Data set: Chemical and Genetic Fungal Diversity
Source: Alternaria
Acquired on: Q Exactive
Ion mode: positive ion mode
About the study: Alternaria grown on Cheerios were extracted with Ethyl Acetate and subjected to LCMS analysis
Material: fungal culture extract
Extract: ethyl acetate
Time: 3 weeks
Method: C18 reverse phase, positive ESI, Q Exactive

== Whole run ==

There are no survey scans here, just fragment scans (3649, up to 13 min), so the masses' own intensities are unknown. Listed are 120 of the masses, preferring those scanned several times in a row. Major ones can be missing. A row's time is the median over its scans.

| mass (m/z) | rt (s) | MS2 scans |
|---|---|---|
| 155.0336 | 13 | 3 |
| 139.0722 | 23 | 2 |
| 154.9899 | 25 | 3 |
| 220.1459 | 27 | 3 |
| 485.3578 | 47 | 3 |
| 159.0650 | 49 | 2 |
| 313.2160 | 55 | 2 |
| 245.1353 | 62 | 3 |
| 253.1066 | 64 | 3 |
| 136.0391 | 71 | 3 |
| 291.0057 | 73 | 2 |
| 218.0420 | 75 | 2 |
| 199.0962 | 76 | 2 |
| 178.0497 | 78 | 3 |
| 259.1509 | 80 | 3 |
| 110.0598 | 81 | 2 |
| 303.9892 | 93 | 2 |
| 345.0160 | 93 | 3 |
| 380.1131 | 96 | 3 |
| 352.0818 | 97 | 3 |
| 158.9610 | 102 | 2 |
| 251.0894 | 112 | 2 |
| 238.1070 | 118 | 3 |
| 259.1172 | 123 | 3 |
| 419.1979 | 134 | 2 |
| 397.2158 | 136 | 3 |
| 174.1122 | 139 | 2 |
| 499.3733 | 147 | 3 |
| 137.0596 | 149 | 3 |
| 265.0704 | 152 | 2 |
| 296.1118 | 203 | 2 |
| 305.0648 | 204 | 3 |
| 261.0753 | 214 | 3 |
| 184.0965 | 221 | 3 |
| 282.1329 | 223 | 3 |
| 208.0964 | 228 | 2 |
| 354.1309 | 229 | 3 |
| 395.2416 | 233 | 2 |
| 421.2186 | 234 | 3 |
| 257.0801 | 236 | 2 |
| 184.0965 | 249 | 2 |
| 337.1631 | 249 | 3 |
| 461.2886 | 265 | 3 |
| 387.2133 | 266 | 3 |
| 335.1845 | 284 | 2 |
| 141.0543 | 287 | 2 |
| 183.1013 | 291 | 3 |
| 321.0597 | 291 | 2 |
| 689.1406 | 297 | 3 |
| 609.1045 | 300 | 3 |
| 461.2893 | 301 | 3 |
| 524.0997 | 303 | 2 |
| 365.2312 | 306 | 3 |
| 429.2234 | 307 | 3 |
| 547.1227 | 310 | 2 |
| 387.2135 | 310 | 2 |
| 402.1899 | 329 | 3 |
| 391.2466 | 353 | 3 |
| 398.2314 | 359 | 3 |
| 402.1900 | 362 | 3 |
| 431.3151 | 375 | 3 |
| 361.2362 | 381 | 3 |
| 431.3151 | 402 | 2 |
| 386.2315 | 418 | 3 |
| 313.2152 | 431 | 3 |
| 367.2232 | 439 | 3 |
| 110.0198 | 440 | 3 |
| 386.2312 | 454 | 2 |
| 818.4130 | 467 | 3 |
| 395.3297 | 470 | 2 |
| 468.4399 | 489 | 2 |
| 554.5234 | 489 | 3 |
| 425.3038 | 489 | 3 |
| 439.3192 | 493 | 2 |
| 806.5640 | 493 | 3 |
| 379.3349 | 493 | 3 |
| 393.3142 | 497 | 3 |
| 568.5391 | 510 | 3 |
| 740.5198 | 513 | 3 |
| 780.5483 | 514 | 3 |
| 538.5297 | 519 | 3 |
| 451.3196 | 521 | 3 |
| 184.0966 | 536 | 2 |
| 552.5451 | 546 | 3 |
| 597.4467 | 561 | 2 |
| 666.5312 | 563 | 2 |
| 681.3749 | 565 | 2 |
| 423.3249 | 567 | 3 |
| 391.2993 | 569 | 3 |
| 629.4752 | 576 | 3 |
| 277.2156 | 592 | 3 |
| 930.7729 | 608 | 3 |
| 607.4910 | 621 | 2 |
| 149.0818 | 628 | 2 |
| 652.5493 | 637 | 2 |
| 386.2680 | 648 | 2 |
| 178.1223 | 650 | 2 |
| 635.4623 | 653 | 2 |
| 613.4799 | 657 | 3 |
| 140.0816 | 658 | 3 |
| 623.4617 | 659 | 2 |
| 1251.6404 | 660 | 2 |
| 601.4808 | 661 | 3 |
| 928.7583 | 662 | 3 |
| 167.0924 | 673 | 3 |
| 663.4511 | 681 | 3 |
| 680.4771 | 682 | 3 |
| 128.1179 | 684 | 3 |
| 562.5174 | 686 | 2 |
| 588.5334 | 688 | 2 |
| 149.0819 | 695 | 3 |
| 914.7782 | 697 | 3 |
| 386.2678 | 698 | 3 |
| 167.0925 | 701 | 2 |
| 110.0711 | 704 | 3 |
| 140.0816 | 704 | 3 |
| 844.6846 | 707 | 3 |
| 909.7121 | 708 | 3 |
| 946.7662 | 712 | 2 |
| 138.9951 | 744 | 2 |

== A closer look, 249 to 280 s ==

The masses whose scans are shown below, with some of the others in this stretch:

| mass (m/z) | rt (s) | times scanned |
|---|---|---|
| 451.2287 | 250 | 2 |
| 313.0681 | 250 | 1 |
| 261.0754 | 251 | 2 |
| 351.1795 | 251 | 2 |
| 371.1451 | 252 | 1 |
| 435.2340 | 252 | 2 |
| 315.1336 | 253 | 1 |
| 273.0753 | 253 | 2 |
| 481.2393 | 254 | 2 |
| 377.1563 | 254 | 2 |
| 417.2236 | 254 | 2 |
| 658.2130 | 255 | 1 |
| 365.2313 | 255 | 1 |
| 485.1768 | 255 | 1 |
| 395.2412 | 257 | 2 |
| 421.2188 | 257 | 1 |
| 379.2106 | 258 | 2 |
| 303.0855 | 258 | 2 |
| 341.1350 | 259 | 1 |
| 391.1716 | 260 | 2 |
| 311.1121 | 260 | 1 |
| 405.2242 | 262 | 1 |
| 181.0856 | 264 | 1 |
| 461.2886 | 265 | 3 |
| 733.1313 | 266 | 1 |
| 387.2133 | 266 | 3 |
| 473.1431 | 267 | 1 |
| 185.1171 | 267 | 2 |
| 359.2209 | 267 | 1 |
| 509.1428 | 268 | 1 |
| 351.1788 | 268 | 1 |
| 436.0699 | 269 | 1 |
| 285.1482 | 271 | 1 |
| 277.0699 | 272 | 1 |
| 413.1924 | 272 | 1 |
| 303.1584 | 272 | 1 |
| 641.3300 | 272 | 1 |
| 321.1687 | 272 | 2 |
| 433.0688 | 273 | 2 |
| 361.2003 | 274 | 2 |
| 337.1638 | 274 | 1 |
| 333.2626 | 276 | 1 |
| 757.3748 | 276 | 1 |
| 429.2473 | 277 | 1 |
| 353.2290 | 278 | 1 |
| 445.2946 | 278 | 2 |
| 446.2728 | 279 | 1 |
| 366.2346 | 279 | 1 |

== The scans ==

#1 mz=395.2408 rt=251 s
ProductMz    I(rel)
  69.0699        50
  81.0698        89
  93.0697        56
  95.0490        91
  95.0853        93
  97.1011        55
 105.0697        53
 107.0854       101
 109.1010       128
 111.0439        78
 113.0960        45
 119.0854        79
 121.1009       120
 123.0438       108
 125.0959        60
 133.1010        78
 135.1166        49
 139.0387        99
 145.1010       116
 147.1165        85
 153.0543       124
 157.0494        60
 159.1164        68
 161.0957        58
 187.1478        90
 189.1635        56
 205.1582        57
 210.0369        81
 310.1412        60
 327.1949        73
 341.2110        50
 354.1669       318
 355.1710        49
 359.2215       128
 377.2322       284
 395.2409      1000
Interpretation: Likely formula C22H34O6 ([M+H]+, ion C22H35O6+). Class: Prenol lipids. A better scan would help confirm this.
Fragment ions:
  69.0699 = C5H9+
  81.0698 = C6H9+
  93.0697 = C7H9+
  95.0490 = C6H7O+
  95.0853 = C7H11+
  97.1011 = C7H13+
  105.0697 = C8H9+
  107.0854 = C8H11+
  109.1010 = C8H13+
  111.0439 = C6H7O2+
  113.0960 = C7H13O+
  119.0854 = C9H11+
  123.0438 = C7H7O2+
  125.0959 = C8H13O+
  133.1010 = C10H13+
  135.1166 = C10H15+
  139.0387 = C7H7O3+
  145.1010 = C11H13+
  147.1165 = C11H15+
  153.0543 = C8H9O3+
  157.0494 = C7H9O4+
  159.1164 = C12H15+
  161.0957 = C11H13O+
  187.1478 = C14H19+
  189.1635 = C14H21+
  205.1582 = C14H21O+
  310.1412 = C16H22O6+•
  327.1949 = C21H27O3+
  341.2110 = C22H29O3+ loss of 3 H2O
  359.2215 = C22H31O4+ loss of 2 H2O
  377.2322 = C22H33O5+ loss of H2O
  395.2409 = C22H35O6+ (precursor)
Possible structures for C22H34O6 [M+H]+ (probability):
  Guignardone W, COC1CC(O)C2=C(CC3C(C(C)=CCC(O)C(C)(C)O)CCC3(C)O2)C1=O: 0.19
  none of these: 0.81

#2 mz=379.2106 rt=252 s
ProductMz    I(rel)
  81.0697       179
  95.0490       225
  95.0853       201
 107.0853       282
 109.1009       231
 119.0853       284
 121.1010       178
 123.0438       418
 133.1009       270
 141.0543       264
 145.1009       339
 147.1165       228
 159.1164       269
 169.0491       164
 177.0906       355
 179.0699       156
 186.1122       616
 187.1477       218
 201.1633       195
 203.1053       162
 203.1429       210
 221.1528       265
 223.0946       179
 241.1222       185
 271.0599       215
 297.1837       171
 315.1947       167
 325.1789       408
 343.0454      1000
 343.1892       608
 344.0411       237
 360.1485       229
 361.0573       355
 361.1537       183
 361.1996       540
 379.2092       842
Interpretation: Likely formula C21H30O6 ([M+H]+, ion C21H31O6+). A better scan would help confirm this.
Fragment ions:
  81.0697 = C6H9+
  95.0490 = C6H7O+
  95.0853 = C7H11+
  107.0853 = C8H11+
  109.1009 = C8H13+
  119.0853 = C9H11+
  123.0438 = C7H7O2+
  133.1009 = C10H13+
  141.0543 = C7H9O3+
  145.1009 = C11H13+
  147.1165 = C11H15+
  159.1164 = C12H15+
  169.0491 = C8H9O4+
  177.0906 = C11H13O2+
  179.0699 = C10H11O3+
  187.1477 = C14H19+
  201.1633 = C15H21+
  203.1053 = C13H15O2+
  203.1429 = C14H19O+
  221.1528 = C14H21O2+
  297.1837 = C20H25O2+
  315.1947 = C20H27O3+ loss of CH2O2 + H2O
  325.1789 = C21H25O3+ loss of 3 H2O
  343.1892 = C21H27O4+ loss of 2 H2O
  361.1996 = C21H29O5+ loss of H2O
  379.2092 = C21H31O6+ (precursor)

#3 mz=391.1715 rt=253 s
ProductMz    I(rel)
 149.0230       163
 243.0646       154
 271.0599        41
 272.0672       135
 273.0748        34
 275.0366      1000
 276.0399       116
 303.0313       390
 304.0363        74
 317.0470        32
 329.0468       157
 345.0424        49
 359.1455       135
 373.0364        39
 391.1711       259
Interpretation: Ion formula C19H28NaO7+; adduct and structure open. A better scan would help confirm this. Much of the strong signal is not assigned to this ion.

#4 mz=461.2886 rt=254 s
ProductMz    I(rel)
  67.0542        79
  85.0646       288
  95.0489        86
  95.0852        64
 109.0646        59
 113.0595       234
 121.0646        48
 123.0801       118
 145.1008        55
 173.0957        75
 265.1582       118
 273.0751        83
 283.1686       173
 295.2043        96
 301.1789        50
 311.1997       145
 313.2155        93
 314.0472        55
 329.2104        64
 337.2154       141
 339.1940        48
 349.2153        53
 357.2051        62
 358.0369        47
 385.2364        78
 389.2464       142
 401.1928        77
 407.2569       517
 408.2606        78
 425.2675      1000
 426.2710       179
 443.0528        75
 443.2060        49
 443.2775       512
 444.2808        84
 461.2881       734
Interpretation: Likely formula C27H40O6 ([M+H]+, ion C27H41O6+).
Fragment ions:
  67.0542 = C5H7+
  85.0646 = C5H9O+
  95.0489 = C6H7O+
  95.0852 = C7H11+
  109.0646 = C7H9O+
  113.0595 = C6H9O2+
  121.0646 = C8H9O+
  123.0801 = C8H11O+
  145.1008 = C11H13+
  173.0957 = C12H13O+
  283.1686 = C19H23O2+
  295.2043 = C21H27O+
  301.1789 = C19H25O3+
  311.1997 = C21H27O2+
  313.2155 = C21H29O2+
  329.2104 = C21H29O3+
  349.2153 = C24H29O2+
  357.2051 = C22H29O4+
  385.2364 = C24H33O4+ loss of C3H8O2
  389.2464 = C27H33O2+
  407.2569 = C27H35O3+ loss of 3 H2O
  425.2675 = C27H37O4+ loss of 2 H2O
  443.2775 = C27H39O5+ loss of H2O
  461.2881 = C27H41O6+ (precursor)

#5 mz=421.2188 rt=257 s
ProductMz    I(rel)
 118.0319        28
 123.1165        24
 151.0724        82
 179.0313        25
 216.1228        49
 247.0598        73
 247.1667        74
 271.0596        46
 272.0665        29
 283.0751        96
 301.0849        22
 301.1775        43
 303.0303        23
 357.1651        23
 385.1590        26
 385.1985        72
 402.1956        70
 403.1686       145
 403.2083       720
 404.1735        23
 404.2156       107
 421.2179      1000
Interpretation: Likely formula C21H34O7 ([M+Na]+, ion C21H34NaO7+). A better scan would help confirm this.
Fragment ions:
  151.0724 = C7H12NaO2+
  247.1667 = C14H24NaO2+
  301.1775 = C17H26NaO3+
  403.2083 = C21H32NaO6+ loss of H2O
  404.2156 = C21H33NaO6+•
  421.2179 = C21H34NaO7+ (precursor)

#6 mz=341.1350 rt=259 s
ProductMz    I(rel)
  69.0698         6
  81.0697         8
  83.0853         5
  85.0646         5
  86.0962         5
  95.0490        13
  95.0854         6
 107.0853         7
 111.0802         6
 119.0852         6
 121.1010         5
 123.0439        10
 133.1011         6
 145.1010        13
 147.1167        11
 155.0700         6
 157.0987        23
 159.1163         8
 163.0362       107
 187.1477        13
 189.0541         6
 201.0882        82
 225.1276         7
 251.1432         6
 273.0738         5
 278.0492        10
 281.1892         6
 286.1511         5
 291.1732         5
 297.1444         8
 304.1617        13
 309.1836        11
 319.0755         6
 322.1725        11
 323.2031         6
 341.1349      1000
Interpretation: Likely formula C18H22O5 ([M+Na]+, ion C18H22NaO5+).
Fragment ions:
  69.0698 = C5H9+
  81.0697 = C6H9+
  83.0853 = C6H11+
  85.0646 = C5H9O+
  95.0490 = C6H7O+
  95.0854 = C7H11+
  107.0853 = C8H11+
  111.0802 = C7H11O+
  119.0852 = C9H11+
  123.0439 = C7H7O2+
  133.1011 = C10H13+
  145.1010 = C11H13+
  147.1167 = C11H15+
  155.0700 = C8H11O3+
  159.1163 = C12H15+
  163.0362 = C7H8NaO3+
  187.1477 = C14H19+
  189.0541 = C11H9O3+
  201.0882 = C11H14NaO2+
  225.1276 = C16H17O+
  341.1349 = C18H22NaO5+ (precursor)

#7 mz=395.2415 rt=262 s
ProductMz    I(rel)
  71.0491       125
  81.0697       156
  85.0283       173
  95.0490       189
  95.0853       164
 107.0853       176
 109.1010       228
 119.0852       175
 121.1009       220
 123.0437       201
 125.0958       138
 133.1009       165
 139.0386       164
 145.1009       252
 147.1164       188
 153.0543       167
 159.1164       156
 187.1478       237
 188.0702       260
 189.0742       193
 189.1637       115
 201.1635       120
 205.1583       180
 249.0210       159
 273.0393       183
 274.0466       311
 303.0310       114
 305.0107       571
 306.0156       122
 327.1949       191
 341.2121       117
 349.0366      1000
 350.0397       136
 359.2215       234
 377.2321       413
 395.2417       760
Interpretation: Likely formula C22H34O6 ([M+H]+, ion C22H35O6+).
Fragment ions:
  71.0491 = C4H7O+
  81.0697 = C6H9+
  85.0283 = C4H5O2+
  95.0490 = C6H7O+
  95.0853 = C7H11+
  107.0853 = C8H11+
  109.1010 = C8H13+
  119.0852 = C9H11+
  123.0437 = C7H7O2+
  125.0958 = C8H13O+
  133.1009 = C10H13+
  139.0386 = C7H7O3+
  145.1009 = C11H13+
  147.1164 = C11H15+
  153.0543 = C8H9O3+
  159.1164 = C12H15+
  187.1478 = C14H19+
  189.1637 = C14H21+
  201.1635 = C15H21+
  205.1583 = C14H21O+
  327.1949 = C21H27O3+
  359.2215 = C22H31O4+ loss of 2 H2O
  377.2321 = C22H33O5+ loss of H2O
  395.2417 = C22H35O6+ (precursor)

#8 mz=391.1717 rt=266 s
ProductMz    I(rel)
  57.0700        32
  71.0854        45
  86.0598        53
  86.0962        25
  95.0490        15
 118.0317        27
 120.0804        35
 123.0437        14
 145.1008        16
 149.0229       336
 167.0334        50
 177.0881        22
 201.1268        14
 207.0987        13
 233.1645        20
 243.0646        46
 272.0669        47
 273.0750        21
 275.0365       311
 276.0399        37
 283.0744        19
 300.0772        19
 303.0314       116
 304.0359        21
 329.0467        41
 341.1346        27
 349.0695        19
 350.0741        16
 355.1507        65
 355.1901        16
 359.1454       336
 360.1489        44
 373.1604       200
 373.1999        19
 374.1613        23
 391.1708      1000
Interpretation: Mass differences fit H2O to 373.1604, CH4O to 359.1454, 2 H2O to 355.1507. Fragments with one fitting formula: 120.0804 C8H10N+, 86.0962 C5H12N+, 86.0598 C4H8NO+, 71.0854 C5H11+, 57.0700 C4H9+. No confident formula. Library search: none.

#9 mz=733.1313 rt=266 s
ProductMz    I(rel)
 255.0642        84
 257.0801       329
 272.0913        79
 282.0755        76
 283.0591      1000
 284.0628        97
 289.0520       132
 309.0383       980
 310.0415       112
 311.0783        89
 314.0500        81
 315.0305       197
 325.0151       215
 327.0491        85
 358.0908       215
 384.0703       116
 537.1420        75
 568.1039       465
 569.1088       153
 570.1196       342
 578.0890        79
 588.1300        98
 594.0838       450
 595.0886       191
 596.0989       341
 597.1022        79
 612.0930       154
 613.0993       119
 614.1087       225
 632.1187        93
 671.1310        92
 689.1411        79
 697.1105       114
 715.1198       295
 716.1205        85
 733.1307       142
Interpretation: Mass differences fit H2O to 715.1198, 2 H2O to 697.1105. Candidate ion formulas, none certain: C24H34N2O22P+, score 0.15. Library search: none.

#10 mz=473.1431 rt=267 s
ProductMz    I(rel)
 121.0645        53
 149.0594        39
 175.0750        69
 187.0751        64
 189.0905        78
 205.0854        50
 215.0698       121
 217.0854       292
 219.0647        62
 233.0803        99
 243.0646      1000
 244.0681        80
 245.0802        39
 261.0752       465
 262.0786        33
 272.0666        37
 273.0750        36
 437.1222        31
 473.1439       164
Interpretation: Precursor ion composition C24H25O10+; no structure assigned.
Fragment ions:
  121.0645 = C8H9O+
  175.0750 = C11H11O2+
  187.0751 = C12H11O2+
  189.0905 = C12H13O2+
  205.0854 = C12H13O3+
  215.0698 = C13H11O3+
  217.0854 = C13H13O3+
  219.0647 = C12H11O4+
  233.0803 = C13H13O4+
  243.0646 = C14H11O4+
  261.0752 = C14H13O5+
  473.1439 = C24H25O10+ (precursor)

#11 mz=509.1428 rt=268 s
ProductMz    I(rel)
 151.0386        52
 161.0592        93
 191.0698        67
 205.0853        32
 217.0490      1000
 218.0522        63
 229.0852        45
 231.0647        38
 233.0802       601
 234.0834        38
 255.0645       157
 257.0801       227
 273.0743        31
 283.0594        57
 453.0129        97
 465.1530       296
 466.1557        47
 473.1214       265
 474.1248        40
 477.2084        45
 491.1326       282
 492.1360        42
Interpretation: Best ion formula, uncertain: C27H25O10+.
Fragment ions:
  151.0386 = C8H7O3+
  161.0592 = C10H9O2+
  191.0698 = C11H11O3+
  217.0490 = C12H9O4+
  229.0852 = C14H13O3+
  233.0802 = C13H13O4+
  255.0645 = C15H11O4+
  257.0801 = C15H13O4+
  283.0594 = C16H11O5+
  465.1530 = C26H25O8+ loss of CO2
  473.1214 = C27H21O8+ loss of 2 H2O
  491.1326 = C27H23O9+ loss of H2O

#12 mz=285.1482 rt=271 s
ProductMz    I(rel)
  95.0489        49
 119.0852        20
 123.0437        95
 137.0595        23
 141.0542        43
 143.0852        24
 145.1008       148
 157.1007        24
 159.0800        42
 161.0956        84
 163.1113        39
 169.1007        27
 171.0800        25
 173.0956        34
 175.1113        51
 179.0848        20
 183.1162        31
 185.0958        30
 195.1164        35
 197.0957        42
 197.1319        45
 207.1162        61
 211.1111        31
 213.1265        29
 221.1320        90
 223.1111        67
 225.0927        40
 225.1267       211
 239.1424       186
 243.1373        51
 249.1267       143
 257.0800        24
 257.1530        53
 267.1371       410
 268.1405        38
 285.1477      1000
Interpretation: Ion formula C18H21O3+; adduct and structure open.
Fragment ions:
  95.0489 = C6H7O+
  119.0852 = C9H11+
  123.0437 = C7H7O2+
  137.0595 = C8H9O2+
  141.0542 = C7H9O3+
  143.0852 = C11H11+
  145.1008 = C11H13+
  157.1007 = C12H13+
  159.0800 = C11H11O+
  161.0956 = C11H13O+
  163.1113 = C11H15O+
  169.1007 = C13H13+
  171.0800 = C12H11O+
  173.0956 = C12H13O+
  175.1113 = C12H15O+
  179.0848 = C14H11+
  183.1162 = C14H15+
  185.0958 = C13H13O+
  195.1164 = C15H15+ loss of C3H6O3
  197.0957 = C14H13O+ loss of C4H8O2
  197.1319 = C15H17+ loss of C3H4O3
  207.1162 = C16H15+ loss of C2H6O3
  211.1111 = C15H15O+ loss of C3H6O2
  213.1265 = C15H17O+ loss of C3H4O2
  221.1320 = C17H17+ loss of CH2O2 + H2O
  223.1111 = C16H15O+ loss of C2H6O2
  225.1267 = C16H17O+ loss of C2H4O2
  239.1424 = C17H19O+ loss of CH2O2
  243.1373 = C16H19O2+ loss of C2H2O
  249.1267 = C18H17O+ loss of 2 H2O
  257.1530 = C17H21O2+ loss of CO
  267.1371 = C18H19O2+ loss of H2O
  285.1477 = C18H21O3+ (precursor)

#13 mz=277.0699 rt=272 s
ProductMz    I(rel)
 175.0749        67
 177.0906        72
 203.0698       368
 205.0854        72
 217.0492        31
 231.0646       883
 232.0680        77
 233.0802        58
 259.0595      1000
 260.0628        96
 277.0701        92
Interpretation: Likely formula C14H12O6 ([M+H]+, ion C14H13O6+).
Fragment ions:
  175.0749 = C11H11O2+
  177.0906 = C11H13O2+ loss of C3O4
  203.0698 = C12H11O3+ loss of C2H2O3
  205.0854 = C12H13O3+ loss of C2O3
  231.0646 = C13H11O4+ loss of CH2O2
  233.0802 = C13H13O4+ loss of CO2
  259.0595 = C14H11O5+ loss of H2O
  277.0701 = C14H13O6+ (precursor)

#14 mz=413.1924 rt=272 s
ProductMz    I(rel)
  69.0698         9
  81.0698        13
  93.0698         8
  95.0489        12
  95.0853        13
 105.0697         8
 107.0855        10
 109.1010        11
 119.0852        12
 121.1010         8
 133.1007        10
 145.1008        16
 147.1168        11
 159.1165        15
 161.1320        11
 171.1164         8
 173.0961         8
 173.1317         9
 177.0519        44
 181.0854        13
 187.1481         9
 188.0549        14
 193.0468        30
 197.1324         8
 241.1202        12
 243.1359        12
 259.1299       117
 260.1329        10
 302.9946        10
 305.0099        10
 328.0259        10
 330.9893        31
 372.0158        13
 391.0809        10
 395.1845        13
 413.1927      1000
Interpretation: Likely formula C22H30O6 ([M+Na]+, ion C22H30NaO6+).
Fragment ions:
  69.0698 = C5H9+
  81.0698 = C6H9+
  93.0698 = C7H9+
  95.0489 = C6H7O+
  95.0853 = C7H11+
  105.0697 = C8H9+
  107.0855 = C8H11+
  109.1010 = C8H13+
  119.0852 = C9H11+
  133.1007 = C10H13+
  145.1008 = C11H13+
  147.1168 = C11H15+
  159.1165 = C12H15+
  161.1320 = C12H17+
  171.1164 = C13H15+
  173.0961 = C12H13O+
  173.1317 = C13H17+
  177.0519 = C8H10NaO3+
  181.0854 = C10H13O3+
  187.1481 = C14H19+
  193.0468 = C8H10NaO4+
  197.1324 = C15H17+
  241.1202 = C14H18NaO2+
  243.1359 = C14H20NaO2+
  259.1299 = C14H20NaO3+
  413.1927 = C22H30NaO6+ (precursor)

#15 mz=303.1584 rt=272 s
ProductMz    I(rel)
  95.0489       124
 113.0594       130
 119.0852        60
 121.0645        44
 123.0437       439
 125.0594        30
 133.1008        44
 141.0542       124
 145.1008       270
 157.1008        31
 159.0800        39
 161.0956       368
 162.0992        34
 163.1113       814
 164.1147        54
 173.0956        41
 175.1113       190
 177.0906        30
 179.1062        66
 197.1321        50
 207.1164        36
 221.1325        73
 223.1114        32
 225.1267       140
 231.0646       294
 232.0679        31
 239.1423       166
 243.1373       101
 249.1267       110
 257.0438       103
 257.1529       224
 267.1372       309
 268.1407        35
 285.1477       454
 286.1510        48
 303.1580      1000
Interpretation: Ion formula C18H23O4+; adduct and structure open.
Fragment ions:
  95.0489 = C6H7O+
  113.0594 = C6H9O2+
  119.0852 = C9H11+
  121.0645 = C8H9O+
  123.0437 = C7H7O2+
  133.1008 = C10H13+
  141.0542 = C7H9O3+
  145.1008 = C11H13+
  159.0800 = C11H11O+
  161.0956 = C11H13O+
  163.1113 = C11H15O+
  173.0956 = C12H13O+
  175.1113 = C12H15O+
  179.1062 = C11H15O2+
  197.1321 = C15H17+
  207.1164 = C16H15+
  221.1325 = C17H17+
  225.1267 = C16H17O+ loss of C2H6O3
  231.0646 = C13H11O4+ loss of C5H12
  239.1423 = C17H19O+ loss of CH2O2 + H2O
  243.1373 = C16H19O2+ loss of C2H4O2
  249.1267 = C18H17O+ loss of 3 H2O
  257.1529 = C17H21O2+ loss of CH2O2
  267.1372 = C18H19O2+ loss of 2 H2O
  285.1477 = C18H21O3+ loss of H2O
  303.1580 = C18H23O4+ (precursor)

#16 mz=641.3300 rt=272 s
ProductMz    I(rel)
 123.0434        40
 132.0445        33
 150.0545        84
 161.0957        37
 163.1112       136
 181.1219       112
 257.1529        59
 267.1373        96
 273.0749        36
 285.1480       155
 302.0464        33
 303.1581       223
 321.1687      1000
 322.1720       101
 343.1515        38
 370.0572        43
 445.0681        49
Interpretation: Ion formula C36H49O10+; adduct and structure open.
Fragment ions:
  163.1112 = C11H15O+
  181.1219 = C11H17O2+
  257.1529 = C17H21O2+
  267.1373 = C18H19O2+
  285.1480 = C18H21O3+
  303.1581 = C18H23O4+
  321.1687 = C18H25O5+

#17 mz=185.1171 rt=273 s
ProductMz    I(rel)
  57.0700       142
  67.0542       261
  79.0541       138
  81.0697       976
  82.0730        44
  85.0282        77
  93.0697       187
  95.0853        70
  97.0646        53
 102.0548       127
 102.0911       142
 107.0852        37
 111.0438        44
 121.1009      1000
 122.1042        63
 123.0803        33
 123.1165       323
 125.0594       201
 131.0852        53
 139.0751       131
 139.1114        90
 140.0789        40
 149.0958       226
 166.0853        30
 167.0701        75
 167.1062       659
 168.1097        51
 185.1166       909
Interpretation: Likely formula C10H16O3 ([M+H]+, ion C10H17O3+).
Fragment ions:
  57.0700 = C4H9+
  67.0542 = C5H7+
  79.0541 = C6H7+
  81.0697 = C6H9+
  85.0282 = C4H5O2+
  93.0697 = C7H9+ loss of C3H8O3
  95.0853 = C7H11+ loss of C3H6O3
  97.0646 = C6H9O+ loss of C4H8O2
  111.0438 = C6H7O2+ loss of C4H10O
  123.1165 = C9H15+ loss of CH2O3
  125.0594 = C7H9O2+ loss of C3H8O
  131.0852 = C10H11+ loss of 3 H2O
  139.0751 = C8H11O2+ loss of C2H6O
  139.1114 = C9H15O+ loss of CH2O2
  149.0958 = C10H13O+ loss of 2 H2O
  167.1062 = C10H15O2+ loss of H2O
  185.1166 = C10H17O3+ (precursor)

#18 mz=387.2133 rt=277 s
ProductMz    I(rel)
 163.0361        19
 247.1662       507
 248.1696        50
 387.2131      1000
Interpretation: Likely formula C21H32O5 ([M+Na]+, ion C21H32NaO5+).
Fragment ions:
  247.1662 = C14H24NaO2+
  387.2131 = C21H32NaO5+ (precursor)
Possible structures for C21H32O5 [M+Na]+ (probability):
  Talarolutin B, CC1CC(=O)C2=C(O1)OC1(C)CCC3C(C)(C)C(O)CC(O)C3(C)C1C2: 0.22
  Tricycloalternarene 6a, CC(CCC(O)C(C)(C)O)C1=CCC2(C)OC3=C(CC12)C(=O)CCC3O: 0.11
  Tricycloalternarene E, CC(CO)CCCC(C)C1=CCC2(C)OC3=C(CC12O)C(=O)C(O)CC3: 0.11
  Tricycloalternarene 6b, CC(CCC(O)C(C)(C)O)C1=CCC2(C)OC3=C(CC12)C(=O)C(O)CC3: 0.08
  none of these: 0.48

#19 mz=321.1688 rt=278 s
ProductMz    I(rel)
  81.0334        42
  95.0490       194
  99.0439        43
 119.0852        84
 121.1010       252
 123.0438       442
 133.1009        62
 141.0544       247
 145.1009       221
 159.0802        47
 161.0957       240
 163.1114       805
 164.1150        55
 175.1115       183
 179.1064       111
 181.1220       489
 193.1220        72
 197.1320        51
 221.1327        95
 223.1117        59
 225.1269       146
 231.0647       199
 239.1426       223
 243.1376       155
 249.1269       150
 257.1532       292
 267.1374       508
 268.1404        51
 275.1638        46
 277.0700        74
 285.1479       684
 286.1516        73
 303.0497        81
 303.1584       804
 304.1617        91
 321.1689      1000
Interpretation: Likely formula C18H24O5 ([M+H]+, ion C18H25O5+).
Fragment ions:
  81.0334 = C5H5O+
  95.0490 = C6H7O+
  99.0439 = C5H7O2+
  119.0852 = C9H11+
  123.0438 = C7H7O2+
  133.1009 = C10H13+
  141.0544 = C7H9O3+
  145.1009 = C11H13+
  159.0802 = C11H11O+
  161.0957 = C11H13O+
  163.1114 = C11H15O+
  175.1115 = C12H15O+
  179.1064 = C11H15O2+
  181.1220 = C11H17O2+
  193.1220 = C12H17O2+
  197.1320 = C15H17+
  221.1327 = C17H17+
  223.1117 = C16H15O+
  225.1269 = C16H17O+
  239.1426 = C17H19O+
  243.1376 = C16H19O2+ loss of C2H6O3
  249.1269 = C18H17O+
  257.1532 = C17H21O2+ loss of CH2O2 + H2O
  267.1374 = C18H19O2+ loss of 3 H2O
  275.1638 = C17H23O3+ loss of CH2O2
  285.1479 = C18H21O3+ loss of 2 H2O
  303.1584 = C18H23O4+ loss of H2O
  321.1689 = C18H25O5+ (precursor)
Possible structures for C18H24O5 [M+H]+ (probability):
  CC12CCC3C(CCC4(O)C(O)C(=O)C=CC34O)C1CCC2=O: 0.04
  Tricycloalternarene L, CC(CCC(=O)O)C1=CCC2(C)OC3=C(CC12)C(=O)CCC3O: 0.03
  Tricycloalternarene a, CC(CCC(=O)O)C1=CCC2(C)OC3=C(CC12)C(=O)C(O)CC3: 0.03
  none of these: 0.90

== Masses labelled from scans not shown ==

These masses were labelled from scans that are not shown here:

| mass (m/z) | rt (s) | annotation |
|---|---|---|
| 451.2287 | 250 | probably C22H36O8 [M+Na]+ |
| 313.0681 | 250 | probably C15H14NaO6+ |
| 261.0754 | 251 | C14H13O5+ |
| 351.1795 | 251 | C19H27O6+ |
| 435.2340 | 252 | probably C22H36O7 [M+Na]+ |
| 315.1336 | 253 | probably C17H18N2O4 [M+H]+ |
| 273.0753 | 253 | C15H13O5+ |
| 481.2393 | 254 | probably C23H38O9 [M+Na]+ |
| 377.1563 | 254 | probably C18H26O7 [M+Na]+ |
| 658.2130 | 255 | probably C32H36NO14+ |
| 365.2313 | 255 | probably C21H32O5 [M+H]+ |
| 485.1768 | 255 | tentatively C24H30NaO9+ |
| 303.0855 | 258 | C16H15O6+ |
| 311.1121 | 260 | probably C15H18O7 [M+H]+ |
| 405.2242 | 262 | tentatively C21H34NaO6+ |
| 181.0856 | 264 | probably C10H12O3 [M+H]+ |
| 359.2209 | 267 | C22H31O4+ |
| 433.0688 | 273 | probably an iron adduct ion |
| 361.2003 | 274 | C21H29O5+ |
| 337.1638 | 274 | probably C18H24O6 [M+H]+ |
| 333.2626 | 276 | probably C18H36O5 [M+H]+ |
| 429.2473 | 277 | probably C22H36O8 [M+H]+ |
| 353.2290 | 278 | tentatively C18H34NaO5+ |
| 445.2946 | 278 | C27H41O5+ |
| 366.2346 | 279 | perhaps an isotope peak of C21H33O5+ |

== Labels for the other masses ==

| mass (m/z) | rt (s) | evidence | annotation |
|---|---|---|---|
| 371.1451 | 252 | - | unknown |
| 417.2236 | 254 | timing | probably [M+Na]+ of the molecule that gives 395.2412 (C22H34O6) |
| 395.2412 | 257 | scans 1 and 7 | probably C22H34O6 [M+H]+ |
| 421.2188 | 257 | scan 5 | probably C21H34O7 [M+Na]+ |
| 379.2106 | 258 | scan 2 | probably C21H30O6 [M+H]+ |
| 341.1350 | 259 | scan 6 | probably C18H22O5 [M+Na]+ |
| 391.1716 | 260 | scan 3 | probably C19H28NaO7+ (the spectrum may be mixed) |
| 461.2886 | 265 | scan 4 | probably C27H40O6 [M+H]+ |
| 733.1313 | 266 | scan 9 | unknown |
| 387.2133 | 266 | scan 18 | probably C21H32O5 [M+Na]+ |
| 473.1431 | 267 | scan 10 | C24H25O10+ |
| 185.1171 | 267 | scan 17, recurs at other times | probably C10H16O3 [M+H]+ (perhaps background, or a peak's tail) |
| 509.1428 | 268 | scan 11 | tentatively C27H25O10+ |
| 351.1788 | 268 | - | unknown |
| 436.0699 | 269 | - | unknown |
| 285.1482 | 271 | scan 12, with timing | probably [M+H-2H2O]+ of the molecule that gives 321.1687 (C18H24O5) |
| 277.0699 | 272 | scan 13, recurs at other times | probably C14H12O6 [M+H]+ (perhaps background, or a peak's tail) |
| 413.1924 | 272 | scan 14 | probably C22H30O6 [M+Na]+ |
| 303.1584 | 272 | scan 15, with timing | probably [M+H-H2O]+ of the molecule that gives 321.1687 (C18H24O5) |
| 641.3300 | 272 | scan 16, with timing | probably [2M+H]+ of the molecule that gives 321.1687 (C18H24O5) |
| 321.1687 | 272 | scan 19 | probably C18H24O5 [M+H]+ |
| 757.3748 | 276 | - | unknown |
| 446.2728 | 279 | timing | probably [M+NH4]+ of the molecule that gives 429.2473 (C22H36O8) |

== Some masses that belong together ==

- At 257 s, 2 masses probably come from one molecule, C22H34O6: 395.2412 [M+H]+ and 417.2236 [M+Na]+.
- At 272 s, 4 masses probably come from one molecule, C18H24O5: 321.1687 [M+H]+, 303.1584 [M+H-H2O]+, 285.1482 [M+H-2H2O]+ and 641.3300 [2M+H]+.
- At 277 s, 2 masses probably come from one molecule, C22H36O8: 429.2473 [M+H]+ and 446.2728 [M+NH4]+.